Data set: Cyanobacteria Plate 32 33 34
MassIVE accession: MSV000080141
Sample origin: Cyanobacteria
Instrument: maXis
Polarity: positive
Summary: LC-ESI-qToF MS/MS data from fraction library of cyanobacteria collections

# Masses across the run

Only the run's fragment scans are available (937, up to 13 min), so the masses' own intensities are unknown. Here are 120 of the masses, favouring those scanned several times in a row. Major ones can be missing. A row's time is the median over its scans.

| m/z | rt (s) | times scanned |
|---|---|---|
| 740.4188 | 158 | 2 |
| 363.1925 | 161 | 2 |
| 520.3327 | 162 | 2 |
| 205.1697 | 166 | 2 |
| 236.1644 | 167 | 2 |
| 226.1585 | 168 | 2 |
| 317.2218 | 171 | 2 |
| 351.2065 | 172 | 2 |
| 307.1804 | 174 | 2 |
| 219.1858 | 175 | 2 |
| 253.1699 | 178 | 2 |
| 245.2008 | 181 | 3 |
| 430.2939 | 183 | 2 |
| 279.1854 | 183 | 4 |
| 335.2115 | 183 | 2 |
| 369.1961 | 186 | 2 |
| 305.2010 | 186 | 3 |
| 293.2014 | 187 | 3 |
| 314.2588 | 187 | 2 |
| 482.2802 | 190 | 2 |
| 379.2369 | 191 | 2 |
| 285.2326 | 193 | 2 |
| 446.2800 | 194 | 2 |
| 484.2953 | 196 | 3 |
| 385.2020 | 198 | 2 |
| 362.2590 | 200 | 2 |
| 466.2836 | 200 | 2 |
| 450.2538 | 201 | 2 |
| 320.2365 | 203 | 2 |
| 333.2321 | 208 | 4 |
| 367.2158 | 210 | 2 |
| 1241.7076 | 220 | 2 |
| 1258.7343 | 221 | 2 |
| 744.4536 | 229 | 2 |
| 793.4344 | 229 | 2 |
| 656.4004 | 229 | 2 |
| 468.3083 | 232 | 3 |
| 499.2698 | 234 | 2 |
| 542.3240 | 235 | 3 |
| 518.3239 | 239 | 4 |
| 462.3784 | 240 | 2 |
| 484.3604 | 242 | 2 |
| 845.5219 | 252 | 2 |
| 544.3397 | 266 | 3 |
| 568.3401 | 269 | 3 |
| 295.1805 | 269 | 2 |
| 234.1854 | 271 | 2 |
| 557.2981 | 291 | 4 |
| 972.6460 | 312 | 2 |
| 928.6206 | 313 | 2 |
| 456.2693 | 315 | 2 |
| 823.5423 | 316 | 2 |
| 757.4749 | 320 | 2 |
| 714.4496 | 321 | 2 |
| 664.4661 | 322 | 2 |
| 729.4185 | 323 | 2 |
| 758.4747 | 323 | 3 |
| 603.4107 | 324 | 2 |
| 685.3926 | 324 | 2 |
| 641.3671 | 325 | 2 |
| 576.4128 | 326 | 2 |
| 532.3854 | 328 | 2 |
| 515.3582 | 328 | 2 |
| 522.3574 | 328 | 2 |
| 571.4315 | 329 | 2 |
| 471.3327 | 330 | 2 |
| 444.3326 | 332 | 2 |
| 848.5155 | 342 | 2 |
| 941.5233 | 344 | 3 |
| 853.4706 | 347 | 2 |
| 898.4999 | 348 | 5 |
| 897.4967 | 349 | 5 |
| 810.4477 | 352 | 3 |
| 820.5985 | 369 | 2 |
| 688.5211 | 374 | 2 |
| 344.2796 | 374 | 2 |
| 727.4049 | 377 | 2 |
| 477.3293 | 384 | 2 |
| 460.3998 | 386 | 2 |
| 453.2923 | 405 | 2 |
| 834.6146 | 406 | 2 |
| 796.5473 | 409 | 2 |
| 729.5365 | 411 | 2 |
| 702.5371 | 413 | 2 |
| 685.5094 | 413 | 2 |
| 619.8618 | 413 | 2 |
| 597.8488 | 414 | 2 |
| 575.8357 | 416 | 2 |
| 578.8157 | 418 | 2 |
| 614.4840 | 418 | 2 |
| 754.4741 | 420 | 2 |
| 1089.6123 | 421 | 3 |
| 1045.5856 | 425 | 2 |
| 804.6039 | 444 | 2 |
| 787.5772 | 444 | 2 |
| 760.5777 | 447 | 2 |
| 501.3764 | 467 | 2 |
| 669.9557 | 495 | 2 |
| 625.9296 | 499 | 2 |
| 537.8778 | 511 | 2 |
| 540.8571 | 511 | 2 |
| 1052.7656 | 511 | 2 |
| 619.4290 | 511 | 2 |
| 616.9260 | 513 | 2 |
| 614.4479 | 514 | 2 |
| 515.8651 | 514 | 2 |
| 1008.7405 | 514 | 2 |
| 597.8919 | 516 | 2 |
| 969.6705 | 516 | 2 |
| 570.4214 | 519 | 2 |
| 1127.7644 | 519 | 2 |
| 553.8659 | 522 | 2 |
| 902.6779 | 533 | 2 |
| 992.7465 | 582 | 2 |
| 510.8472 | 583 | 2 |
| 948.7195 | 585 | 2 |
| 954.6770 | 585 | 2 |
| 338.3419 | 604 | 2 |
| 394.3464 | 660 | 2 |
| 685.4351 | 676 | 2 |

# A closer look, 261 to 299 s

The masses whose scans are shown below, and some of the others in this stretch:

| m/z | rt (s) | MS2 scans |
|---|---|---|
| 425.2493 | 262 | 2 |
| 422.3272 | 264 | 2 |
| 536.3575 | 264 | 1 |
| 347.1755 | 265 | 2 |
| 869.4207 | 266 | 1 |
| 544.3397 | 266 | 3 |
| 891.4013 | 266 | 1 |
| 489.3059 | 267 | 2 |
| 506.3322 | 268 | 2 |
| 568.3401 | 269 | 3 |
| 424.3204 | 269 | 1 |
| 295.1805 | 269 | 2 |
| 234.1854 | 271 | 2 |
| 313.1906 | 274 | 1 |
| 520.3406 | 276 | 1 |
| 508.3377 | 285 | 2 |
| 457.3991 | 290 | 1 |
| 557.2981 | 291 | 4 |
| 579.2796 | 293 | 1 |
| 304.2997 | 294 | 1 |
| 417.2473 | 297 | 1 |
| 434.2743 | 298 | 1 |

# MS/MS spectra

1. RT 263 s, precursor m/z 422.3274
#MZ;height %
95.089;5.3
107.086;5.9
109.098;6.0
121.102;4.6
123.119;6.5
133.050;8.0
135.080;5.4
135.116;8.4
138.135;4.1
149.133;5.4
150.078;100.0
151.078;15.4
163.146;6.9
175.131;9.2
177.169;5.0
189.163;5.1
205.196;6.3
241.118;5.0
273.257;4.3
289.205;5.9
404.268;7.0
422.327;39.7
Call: Ion C26H40N5+, likely [M]+ of C26H40N5; structure open. Estimated probability 0.92.
Possible structures for C26H40N5 [M]+ (probability): 0.17 CC(=CC[n+]1cn(C)c2ncnc(N)c21)CCC1(C)C(C)CCC2(C)C(C)=CCCC21 | 0.13 CC(=CCn1c[n+](C)c2ncnc(N)c21)CCC1(C)C2=CCCC(C)(C)C2CCC1C | 0.12 CC(=CCn1c[n+](C)c2c(N)ncnc21)CCC1(C)C(C)CCC2(C)C(C)=CCCC21 | 0.07 agelasine D, C=C1CCC2C(C)(C)CCCC2(C)C1CCC(C)=CCn1c[n+](C)c2ncnc(N)c21 | 0.07 CC(=CC[N+]1=CN(C)c2nncc(N)c21)CCC1(C)C2=CCCC(C)(C)C2CCC1C | 0.44 not listed
Annotated peaks: m/z 107.086 C8H11+ | m/z 133.050 C6H5N4+ | m/z 135.116 C10H15+ | m/z 149.133 C11H17+ | m/z 150.078 C6H8N5+ | m/z 189.163 C14H21+ | m/z 205.196 C15H25+ | m/z 273.257 C20H33+ | m/z 422.327 C26H40N5+ precursor

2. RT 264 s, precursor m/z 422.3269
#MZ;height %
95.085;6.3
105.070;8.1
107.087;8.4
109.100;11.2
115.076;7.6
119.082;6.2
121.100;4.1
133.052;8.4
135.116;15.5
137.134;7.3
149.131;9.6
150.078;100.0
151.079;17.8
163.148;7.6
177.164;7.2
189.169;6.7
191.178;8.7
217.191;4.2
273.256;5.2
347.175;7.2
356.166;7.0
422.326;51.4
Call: Small ions: 163.148 C12H19+, 115.076 C6H11O2+, 105.070 C8H9+, 95.085 C7H11+. No confident formula. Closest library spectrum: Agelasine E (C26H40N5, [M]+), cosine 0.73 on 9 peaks; too weak to name it.

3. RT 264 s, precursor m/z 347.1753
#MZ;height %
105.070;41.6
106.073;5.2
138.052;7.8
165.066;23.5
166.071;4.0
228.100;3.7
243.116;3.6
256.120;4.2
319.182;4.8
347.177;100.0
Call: Ion C22H23N2O2+, likely [M+H]+ of C22H22N2O2; structure open. Estimated probability 0.87.
Possible structures for C22H22N2O2 [M+H]+ (probability): 0.48 2,5-bis(2-phenylethylamino)cyclohexa-2,5-diene-1,4-dione, O=C1C=C(NCCc2ccccc2)C(=O)C=C1NCCc1ccccc1 | 0.52 not listed
Annotated peaks: m/z 105.070 C8H9+ | m/z 165.066 C8H9N2O2+ | m/z 243.116 C19H15+ | m/z 256.120 C15H16N2O2+• | m/z 319.182 C21H23N2O+ loss of CO | m/z 347.177 C22H23N2O2+ precursor

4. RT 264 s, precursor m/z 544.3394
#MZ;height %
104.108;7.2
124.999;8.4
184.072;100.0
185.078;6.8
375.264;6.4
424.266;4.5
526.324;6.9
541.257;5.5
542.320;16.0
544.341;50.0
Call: lysophosphatidylcholine; LPC 20:4; C28H50NO7P; [M+H]+.
Annotated peaks: m/z 104.108 C5H14NO+ | m/z 124.999 C2H6O4P+ | m/z 184.072 C5H15NO4P+ | m/z 375.264 C20H40O4P+ | m/z 544.341 C28H51NO7P+ precursor

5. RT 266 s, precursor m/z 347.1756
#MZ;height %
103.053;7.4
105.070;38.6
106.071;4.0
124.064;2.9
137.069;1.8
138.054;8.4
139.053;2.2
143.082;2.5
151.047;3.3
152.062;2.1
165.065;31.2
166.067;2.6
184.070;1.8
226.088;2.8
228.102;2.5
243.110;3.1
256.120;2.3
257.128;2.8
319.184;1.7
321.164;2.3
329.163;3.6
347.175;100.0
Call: Ion C22H23N2O2+, likely [M+H]+ of C22H22N2O2; structure open. Estimated probability 0.83.
Possible structures for C22H22N2O2 [M+H]+ (probability): 0.48 2,5-bis(2-phenylethylamino)cyclohexa-2,5-diene-1,4-dione, O=C1C=C(NCCc2ccccc2)C(=O)C=C1NCCc1ccccc1 | 0.52 not listed
Annotated peaks: m/z 103.053 C8H7+ | m/z 105.070 C8H9+ | m/z 138.054 C7H8NO2+ | m/z 143.082 C6H11N2O2+ | m/z 165.065 C8H9N2O2+ | m/z 228.102 C14H14NO2+ | m/z 257.128 C15H17N2O2+ loss of C7H6 | m/z 329.163 C22H21N2O+ loss of H2O | m/z 347.175 C22H23N2O2+ precursor

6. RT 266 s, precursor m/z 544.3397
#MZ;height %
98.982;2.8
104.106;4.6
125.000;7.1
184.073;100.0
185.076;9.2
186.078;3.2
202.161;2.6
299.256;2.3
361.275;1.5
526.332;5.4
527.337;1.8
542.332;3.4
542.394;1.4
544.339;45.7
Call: Level 3: LPC 20:4 | C28H50NO7P | [M+H]+.
Annotated peaks: m/z 104.106 C5H14NO+ | m/z 125.000 C2H6O4P+ | m/z 184.073 C5H15NO4P+ | m/z 526.332 C28H49NO6P+ loss of H2O

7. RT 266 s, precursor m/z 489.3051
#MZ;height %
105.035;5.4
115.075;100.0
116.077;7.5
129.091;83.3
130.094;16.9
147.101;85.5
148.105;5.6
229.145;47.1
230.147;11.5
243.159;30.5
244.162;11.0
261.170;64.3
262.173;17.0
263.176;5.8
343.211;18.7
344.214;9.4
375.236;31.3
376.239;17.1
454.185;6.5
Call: Ion C25H45O9+, likely [M+H]+ of C25H44O9; structure open. Estimated probability 0.73.
Annotated peaks: m/z 115.075 C6H11O2+ | m/z 129.091 C7H13O2+ | m/z 147.101 C7H15O3+ | m/z 243.159 C13H23O4+ | m/z 261.170 C13H25O5+ | m/z 343.211 C18H31O6+ | m/z 375.236 C19H35O7+

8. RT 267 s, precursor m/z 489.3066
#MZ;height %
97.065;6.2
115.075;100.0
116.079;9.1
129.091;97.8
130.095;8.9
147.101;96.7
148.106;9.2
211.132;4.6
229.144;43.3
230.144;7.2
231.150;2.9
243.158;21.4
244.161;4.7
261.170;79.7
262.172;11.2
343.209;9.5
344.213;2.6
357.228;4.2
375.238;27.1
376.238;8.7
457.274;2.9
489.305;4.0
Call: Ion C25H45O9+, likely [M+H]+ of C25H44O9; structure open. Estimated probability 0.73.
Annotated peaks: m/z 97.065 C6H9O+ | m/z 115.075 C6H11O2+ | m/z 129.091 C7H13O2+ | m/z 147.101 C7H15O3+ | m/z 211.132 C12H19O3+ | m/z 229.144 C12H21O4+ | m/z 243.158 C13H23O4+ | m/z 261.170 C13H25O5+ | m/z 357.228 C19H33O6+ | m/z 375.238 C19H35O7+ | m/z 489.305 C25H45O9+ precursor

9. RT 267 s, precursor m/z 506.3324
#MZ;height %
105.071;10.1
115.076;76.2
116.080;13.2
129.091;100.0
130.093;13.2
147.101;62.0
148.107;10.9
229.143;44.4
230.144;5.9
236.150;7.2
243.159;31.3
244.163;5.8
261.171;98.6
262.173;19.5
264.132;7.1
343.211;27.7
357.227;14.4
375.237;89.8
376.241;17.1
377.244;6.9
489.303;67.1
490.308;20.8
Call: Comes out with scan 7, and together they fit one molecule, C25H44O9, as [M+H]+ there and [M+NH4]+ here. So this ion is probably C25H48NO9+.
Annotated peaks: m/z 115.076 C6H11O2+ | m/z 129.091 C7H13O2+ | m/z 147.101 C7H15O3+ | m/z 229.143 C12H21O4+ | m/z 236.150 C10H22NO5+ | m/z 243.159 C13H23O4+ | m/z 261.171 C13H25O5+ | m/z 343.211 C18H31O6+ | m/z 357.227 C19H33O6+ | m/z 375.237 C19H35O7+ | m/z 489.303 C25H45O9+ loss of NH3

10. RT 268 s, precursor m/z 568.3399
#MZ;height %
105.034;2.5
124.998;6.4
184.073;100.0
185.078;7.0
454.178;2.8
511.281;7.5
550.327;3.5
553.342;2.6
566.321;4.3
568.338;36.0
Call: The ion is C30H51NO7P+. Estimated probability 0.99. Class: Glycerophospholipids.
Annotated peaks: m/z 184.073 C5H15NO4P+ | m/z 511.281 C27H44O7P+ loss of C3H7N | m/z 568.338 C30H51NO7P+ precursor

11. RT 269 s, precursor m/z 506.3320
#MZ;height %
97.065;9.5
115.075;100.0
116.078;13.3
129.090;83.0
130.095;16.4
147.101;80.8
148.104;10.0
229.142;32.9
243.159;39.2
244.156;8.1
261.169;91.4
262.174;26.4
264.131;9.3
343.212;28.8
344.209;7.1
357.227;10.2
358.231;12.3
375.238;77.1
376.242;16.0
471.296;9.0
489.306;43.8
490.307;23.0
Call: Appears at about the same time as scan 7, and the two masses fit one molecule, C25H44O9, as [M+H]+ there and [M+NH4]+ here. Going by this scan only: Neutral losses: NH3 to 489.306. Small ions: 97.065 C6H9O+. No confident formula. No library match.

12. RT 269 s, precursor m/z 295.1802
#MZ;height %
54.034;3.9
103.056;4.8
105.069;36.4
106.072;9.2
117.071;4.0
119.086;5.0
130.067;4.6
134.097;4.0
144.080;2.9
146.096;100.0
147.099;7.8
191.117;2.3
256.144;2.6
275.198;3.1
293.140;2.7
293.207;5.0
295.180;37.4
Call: Ion C19H23N2O+, likely [M+H]+ of C19H22N2O; structure open. Estimated probability 0.89.
Annotated peaks: m/z 105.069 C8H9+ | m/z 117.071 C9H9+ | m/z 119.086 C9H11+ | m/z 134.097 C9H12N+ | m/z 146.096 C10H12N+ | m/z 295.180 C19H23N2O+ precursor

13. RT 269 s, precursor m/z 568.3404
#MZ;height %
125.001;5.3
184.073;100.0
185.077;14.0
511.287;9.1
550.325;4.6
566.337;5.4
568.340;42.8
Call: Likely the lipid LPC 22:6 (C30H50NO7P, [M+H]+). Estimated probability 0.71.
Annotated peaks: m/z 125.001 C2H6O4P+ | m/z 184.073 C5H15NO4P+ | m/z 550.325 C30H49NO6P+ loss of H2O

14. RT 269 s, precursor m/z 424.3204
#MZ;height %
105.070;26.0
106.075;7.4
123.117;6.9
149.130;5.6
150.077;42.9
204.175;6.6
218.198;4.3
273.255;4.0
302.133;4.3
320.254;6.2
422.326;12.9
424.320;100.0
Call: Small ions: 123.117 C9H15+, 105.070 C8H9+. No confident formula. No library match.

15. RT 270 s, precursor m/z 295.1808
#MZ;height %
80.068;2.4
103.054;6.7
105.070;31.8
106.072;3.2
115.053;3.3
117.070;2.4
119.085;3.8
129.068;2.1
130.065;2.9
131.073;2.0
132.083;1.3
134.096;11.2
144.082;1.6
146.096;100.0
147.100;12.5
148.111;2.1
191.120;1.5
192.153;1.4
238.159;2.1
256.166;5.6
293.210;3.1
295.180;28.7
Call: Ion C19H23N2O+, likely [M+H]+ of C19H22N2O; structure open. Estimated probability 0.88.
Annotated peaks: m/z 103.054 C8H7+ | m/z 105.070 C8H9+ | m/z 134.096 C9H12N+ | m/z 146.096 C10H12N+ | m/z 295.180 C19H23N2O+ precursor

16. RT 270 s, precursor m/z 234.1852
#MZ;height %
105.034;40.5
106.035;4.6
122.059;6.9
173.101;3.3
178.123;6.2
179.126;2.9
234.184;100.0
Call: Tentatively N,N-dibutylbenzamide, CCCCN(CCCC)C(=O)c1ccccc1 (C15H23NO, [M+H]+). Estimated probability 0.51.
Possible structures for C15H23NO [M+H]+ (probability): 0.51 N,N-dibutylbenzamide, CCCCN(CCCC)C(=O)c1ccccc1 | 0.49 not listed
Annotated peaks: m/z 105.034 C7H5O+ | m/z 178.123 C11H16NO+ loss of C4H8 | m/z 234.184 C15H24NO+ precursor

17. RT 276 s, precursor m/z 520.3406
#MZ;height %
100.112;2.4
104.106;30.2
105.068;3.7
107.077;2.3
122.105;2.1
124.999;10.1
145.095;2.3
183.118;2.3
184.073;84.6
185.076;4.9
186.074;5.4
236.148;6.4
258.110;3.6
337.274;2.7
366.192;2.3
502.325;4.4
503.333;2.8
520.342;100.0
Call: Lipid: LPC 18:2 (C26H50NO7P, [M+H]+).
Annotated peaks: m/z 104.106 C5H14NO+ | m/z 124.999 C2H6O4P+ | m/z 184.073 C5H15NO4P+ | m/z 258.110 C8H21NO6P+ | m/z 520.342 C26H51NO7P+ precursor

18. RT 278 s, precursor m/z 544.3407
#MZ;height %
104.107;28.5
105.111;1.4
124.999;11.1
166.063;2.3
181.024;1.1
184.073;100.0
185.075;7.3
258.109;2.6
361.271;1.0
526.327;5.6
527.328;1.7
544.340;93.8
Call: Fragments are those of a lysophosphatidylcholine. Mass fits LPC 20:4, C28H50NO7P, as [M+H]+.
Annotated peaks: m/z 104.107 C5H14NO+ | m/z 124.999 C2H6O4P+ | m/z 184.073 C5H15NO4P+ | m/z 526.327 C28H49NO6P+ loss of H2O | m/z 544.340 C28H51NO7P+ precursor

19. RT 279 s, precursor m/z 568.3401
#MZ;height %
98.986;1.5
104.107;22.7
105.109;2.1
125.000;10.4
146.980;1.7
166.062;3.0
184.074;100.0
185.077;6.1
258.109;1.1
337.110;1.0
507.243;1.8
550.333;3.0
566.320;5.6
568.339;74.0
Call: [M+H]+ of LPC 22:6, C30H50NO7P (rule-based lipid annotation).
Annotated peaks: m/z 104.107 C5H14NO+ | m/z 125.000 C2H6O4P+ | m/z 184.074 C5H15NO4P+ | m/z 568.339 C30H51NO7P+ precursor

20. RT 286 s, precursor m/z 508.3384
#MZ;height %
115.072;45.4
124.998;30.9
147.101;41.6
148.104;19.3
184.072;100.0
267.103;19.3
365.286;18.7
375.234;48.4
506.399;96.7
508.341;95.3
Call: Tentatively the lipid LPC 17:1 (C25H50NO7P, [M+H]+).

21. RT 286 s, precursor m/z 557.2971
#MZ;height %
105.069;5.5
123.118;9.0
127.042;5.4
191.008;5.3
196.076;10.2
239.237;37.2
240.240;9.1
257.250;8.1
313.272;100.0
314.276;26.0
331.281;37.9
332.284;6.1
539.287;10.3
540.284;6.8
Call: Tentatively the lipid SQMG 16:0 (C25H48O11S, [M+H]+). Estimated probability 0.62.
Annotated peaks: m/z 105.069 C8H9+ | m/z 123.118 C9H15+ | m/z 239.237 C16H31O+ | m/z 313.272 C19H37O3+ | m/z 539.287 C25H47O10S+ loss of H2O

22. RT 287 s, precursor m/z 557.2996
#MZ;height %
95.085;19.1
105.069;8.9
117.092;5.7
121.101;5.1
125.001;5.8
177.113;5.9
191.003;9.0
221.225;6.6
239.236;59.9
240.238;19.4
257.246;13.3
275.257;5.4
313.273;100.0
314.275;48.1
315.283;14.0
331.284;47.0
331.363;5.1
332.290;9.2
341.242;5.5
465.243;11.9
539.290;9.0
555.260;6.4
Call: Tentatively the lipid SQMG 16:0 (C25H48O11S, [M+H]+). Estimated probability 0.63.
Annotated peaks: m/z 95.085 C7H11+ | m/z 105.069 C8H9+ | m/z 117.092 C6H13O2+ | m/z 121.101 C9H13+ | m/z 221.225 C16H29+ | m/z 239.236 C16H31O+ | m/z 257.246 C16H33O2+ | m/z 275.257 C16H35O3+ | m/z 313.273 C19H37O3+ | m/z 331.284 C19H39O4+ | m/z 539.290 C25H47O10S+ loss of H2O

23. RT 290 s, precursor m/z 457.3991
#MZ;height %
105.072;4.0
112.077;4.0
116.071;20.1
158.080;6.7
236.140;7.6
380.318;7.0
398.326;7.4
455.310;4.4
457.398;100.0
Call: The ion is C26H53N2O4+. Estimated probability 0.99.
Annotated peaks: m/z 116.071 C5H10NO2+ | m/z 236.140 C14H20O3+• | m/z 380.318 C23H42NO3+ | m/z 398.326 C23H44NO4+ loss of C3H9N | m/z 457.398 C26H53N2O4+ precursor

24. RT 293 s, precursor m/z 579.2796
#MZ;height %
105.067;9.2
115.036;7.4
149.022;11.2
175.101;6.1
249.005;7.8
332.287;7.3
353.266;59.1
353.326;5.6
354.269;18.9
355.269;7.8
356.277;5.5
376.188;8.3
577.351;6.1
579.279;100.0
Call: Comes out with scan 21, and together they fit one molecule, C25H48O11S, as [M+H]+ there and [M+Na]+ here. Likely the lipid SQMG 16:0 (C25H48O11S, [M+Na]+). Estimated probability 0.70.
Annotated peaks: m/z 115.036 C3H8NaO3+ | m/z 353.266 C19H38NaO4+ | m/z 579.279 C25H48NaO11S+ precursor

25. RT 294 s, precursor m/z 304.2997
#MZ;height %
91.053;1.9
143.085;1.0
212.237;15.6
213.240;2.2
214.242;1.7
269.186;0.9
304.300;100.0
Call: [M]+ of C21H38N: Benzododecinium, CCCCCCCCCCCC[N+](C)(C)Cc1ccccc1, or an isomer much like it. Estimated probability 0.95. Class: Benzene and substituted derivatives.
Annotated peaks: m/z 212.237 C14H30N+ loss of C7H8 | m/z 304.300 C21H38N+ precursor

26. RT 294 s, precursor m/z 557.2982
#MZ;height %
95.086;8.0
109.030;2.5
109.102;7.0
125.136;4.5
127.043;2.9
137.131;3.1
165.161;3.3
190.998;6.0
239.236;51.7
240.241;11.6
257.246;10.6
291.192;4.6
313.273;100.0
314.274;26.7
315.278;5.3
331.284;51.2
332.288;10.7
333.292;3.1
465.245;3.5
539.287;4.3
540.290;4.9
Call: Elutes with scan 24, and the two masses fit one molecule, C25H48O11S, as [M+Na]+ there and [M+H]+ here. The ion is then C25H49O11S+.
Annotated peaks: m/z 95.086 C7H11+ | m/z 109.102 C8H13+ | m/z 239.236 C16H31O+ | m/z 257.246 C16H33O2+ | m/z 313.273 C19H37O3+ | m/z 331.284 C19H39O4+ | m/z 539.287 C25H47O10S+ loss of H2O

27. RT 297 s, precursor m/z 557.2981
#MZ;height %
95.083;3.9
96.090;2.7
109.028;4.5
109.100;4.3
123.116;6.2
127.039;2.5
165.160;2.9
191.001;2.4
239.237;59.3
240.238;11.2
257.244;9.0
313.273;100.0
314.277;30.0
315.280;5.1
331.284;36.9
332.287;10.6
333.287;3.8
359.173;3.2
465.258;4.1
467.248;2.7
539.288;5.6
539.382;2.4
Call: Comes out with scan 24, and together they fit one molecule, C25H48O11S, as [M+Na]+ there and [M+H]+ here. So this ion is probably C25H49O11S+.
Annotated peaks: m/z 109.028 C6H5O2+ | m/z 109.100 C8H13+ | m/z 123.116 C9H15+ | m/z 239.237 C16H31O+ | m/z 313.273 C19H37O3+ | m/z 331.284 C19H39O4+ | m/z 539.288 C25H47O10S+ loss of H2O

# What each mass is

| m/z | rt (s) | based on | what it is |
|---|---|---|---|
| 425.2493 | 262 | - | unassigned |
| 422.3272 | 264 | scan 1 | probably C26H40N5 [M]+ |
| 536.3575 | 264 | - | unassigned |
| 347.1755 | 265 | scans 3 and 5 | probably C22H22N2O2 [M+H]+ |
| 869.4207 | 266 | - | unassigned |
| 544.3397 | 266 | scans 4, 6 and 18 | LPC 20:4, C28H50NO7P [M+H]+ |
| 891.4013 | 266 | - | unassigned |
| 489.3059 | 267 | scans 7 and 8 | probably C25H44O9 [M+H]+ |
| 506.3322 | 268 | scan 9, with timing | probably [M+NH4]+ of the molecule that gives 489.3059 (C25H44O9) |
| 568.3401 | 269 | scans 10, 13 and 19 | likely LPC 22:6, C30H50NO7P [M+H]+ |
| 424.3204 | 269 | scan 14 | unassigned |
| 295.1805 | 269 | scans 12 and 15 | probably C19H22N2O [M+H]+ |
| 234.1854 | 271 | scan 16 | tentatively N,N-dibutylbenzamide, C15H23NO [M+H]+, usually a lab contaminant |
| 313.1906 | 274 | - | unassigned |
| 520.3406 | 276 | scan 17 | LPC 18:2, C26H50NO7P [M+H]+ |
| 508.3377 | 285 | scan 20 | tentatively LPC 17:1, C25H50NO7P [M+H]+ |
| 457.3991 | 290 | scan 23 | C26H53N2O4+ |
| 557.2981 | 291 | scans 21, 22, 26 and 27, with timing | probably [M+H]+ of the molecule that gives 579.2796 (likely SQMG 16:0) |
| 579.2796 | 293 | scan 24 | likely SQMG 16:0, C25H48O11S [M+Na]+ |
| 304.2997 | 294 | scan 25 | Benzododecinium or an isomer, C21H38N [M]+, usually a lab contaminant |
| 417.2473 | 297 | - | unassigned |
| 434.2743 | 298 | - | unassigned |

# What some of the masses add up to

- At 267 s, 2 masses probably come from one molecule, C25H44O9: 489.3059 [M+H]+ and 506.3322 [M+NH4]+.
- At 293 s, 2 masses probably come from one molecule, likely SQMG 16:0 (C25H48O11S): 579.2796 [M+Na]+ and 557.2981 [M+H]+.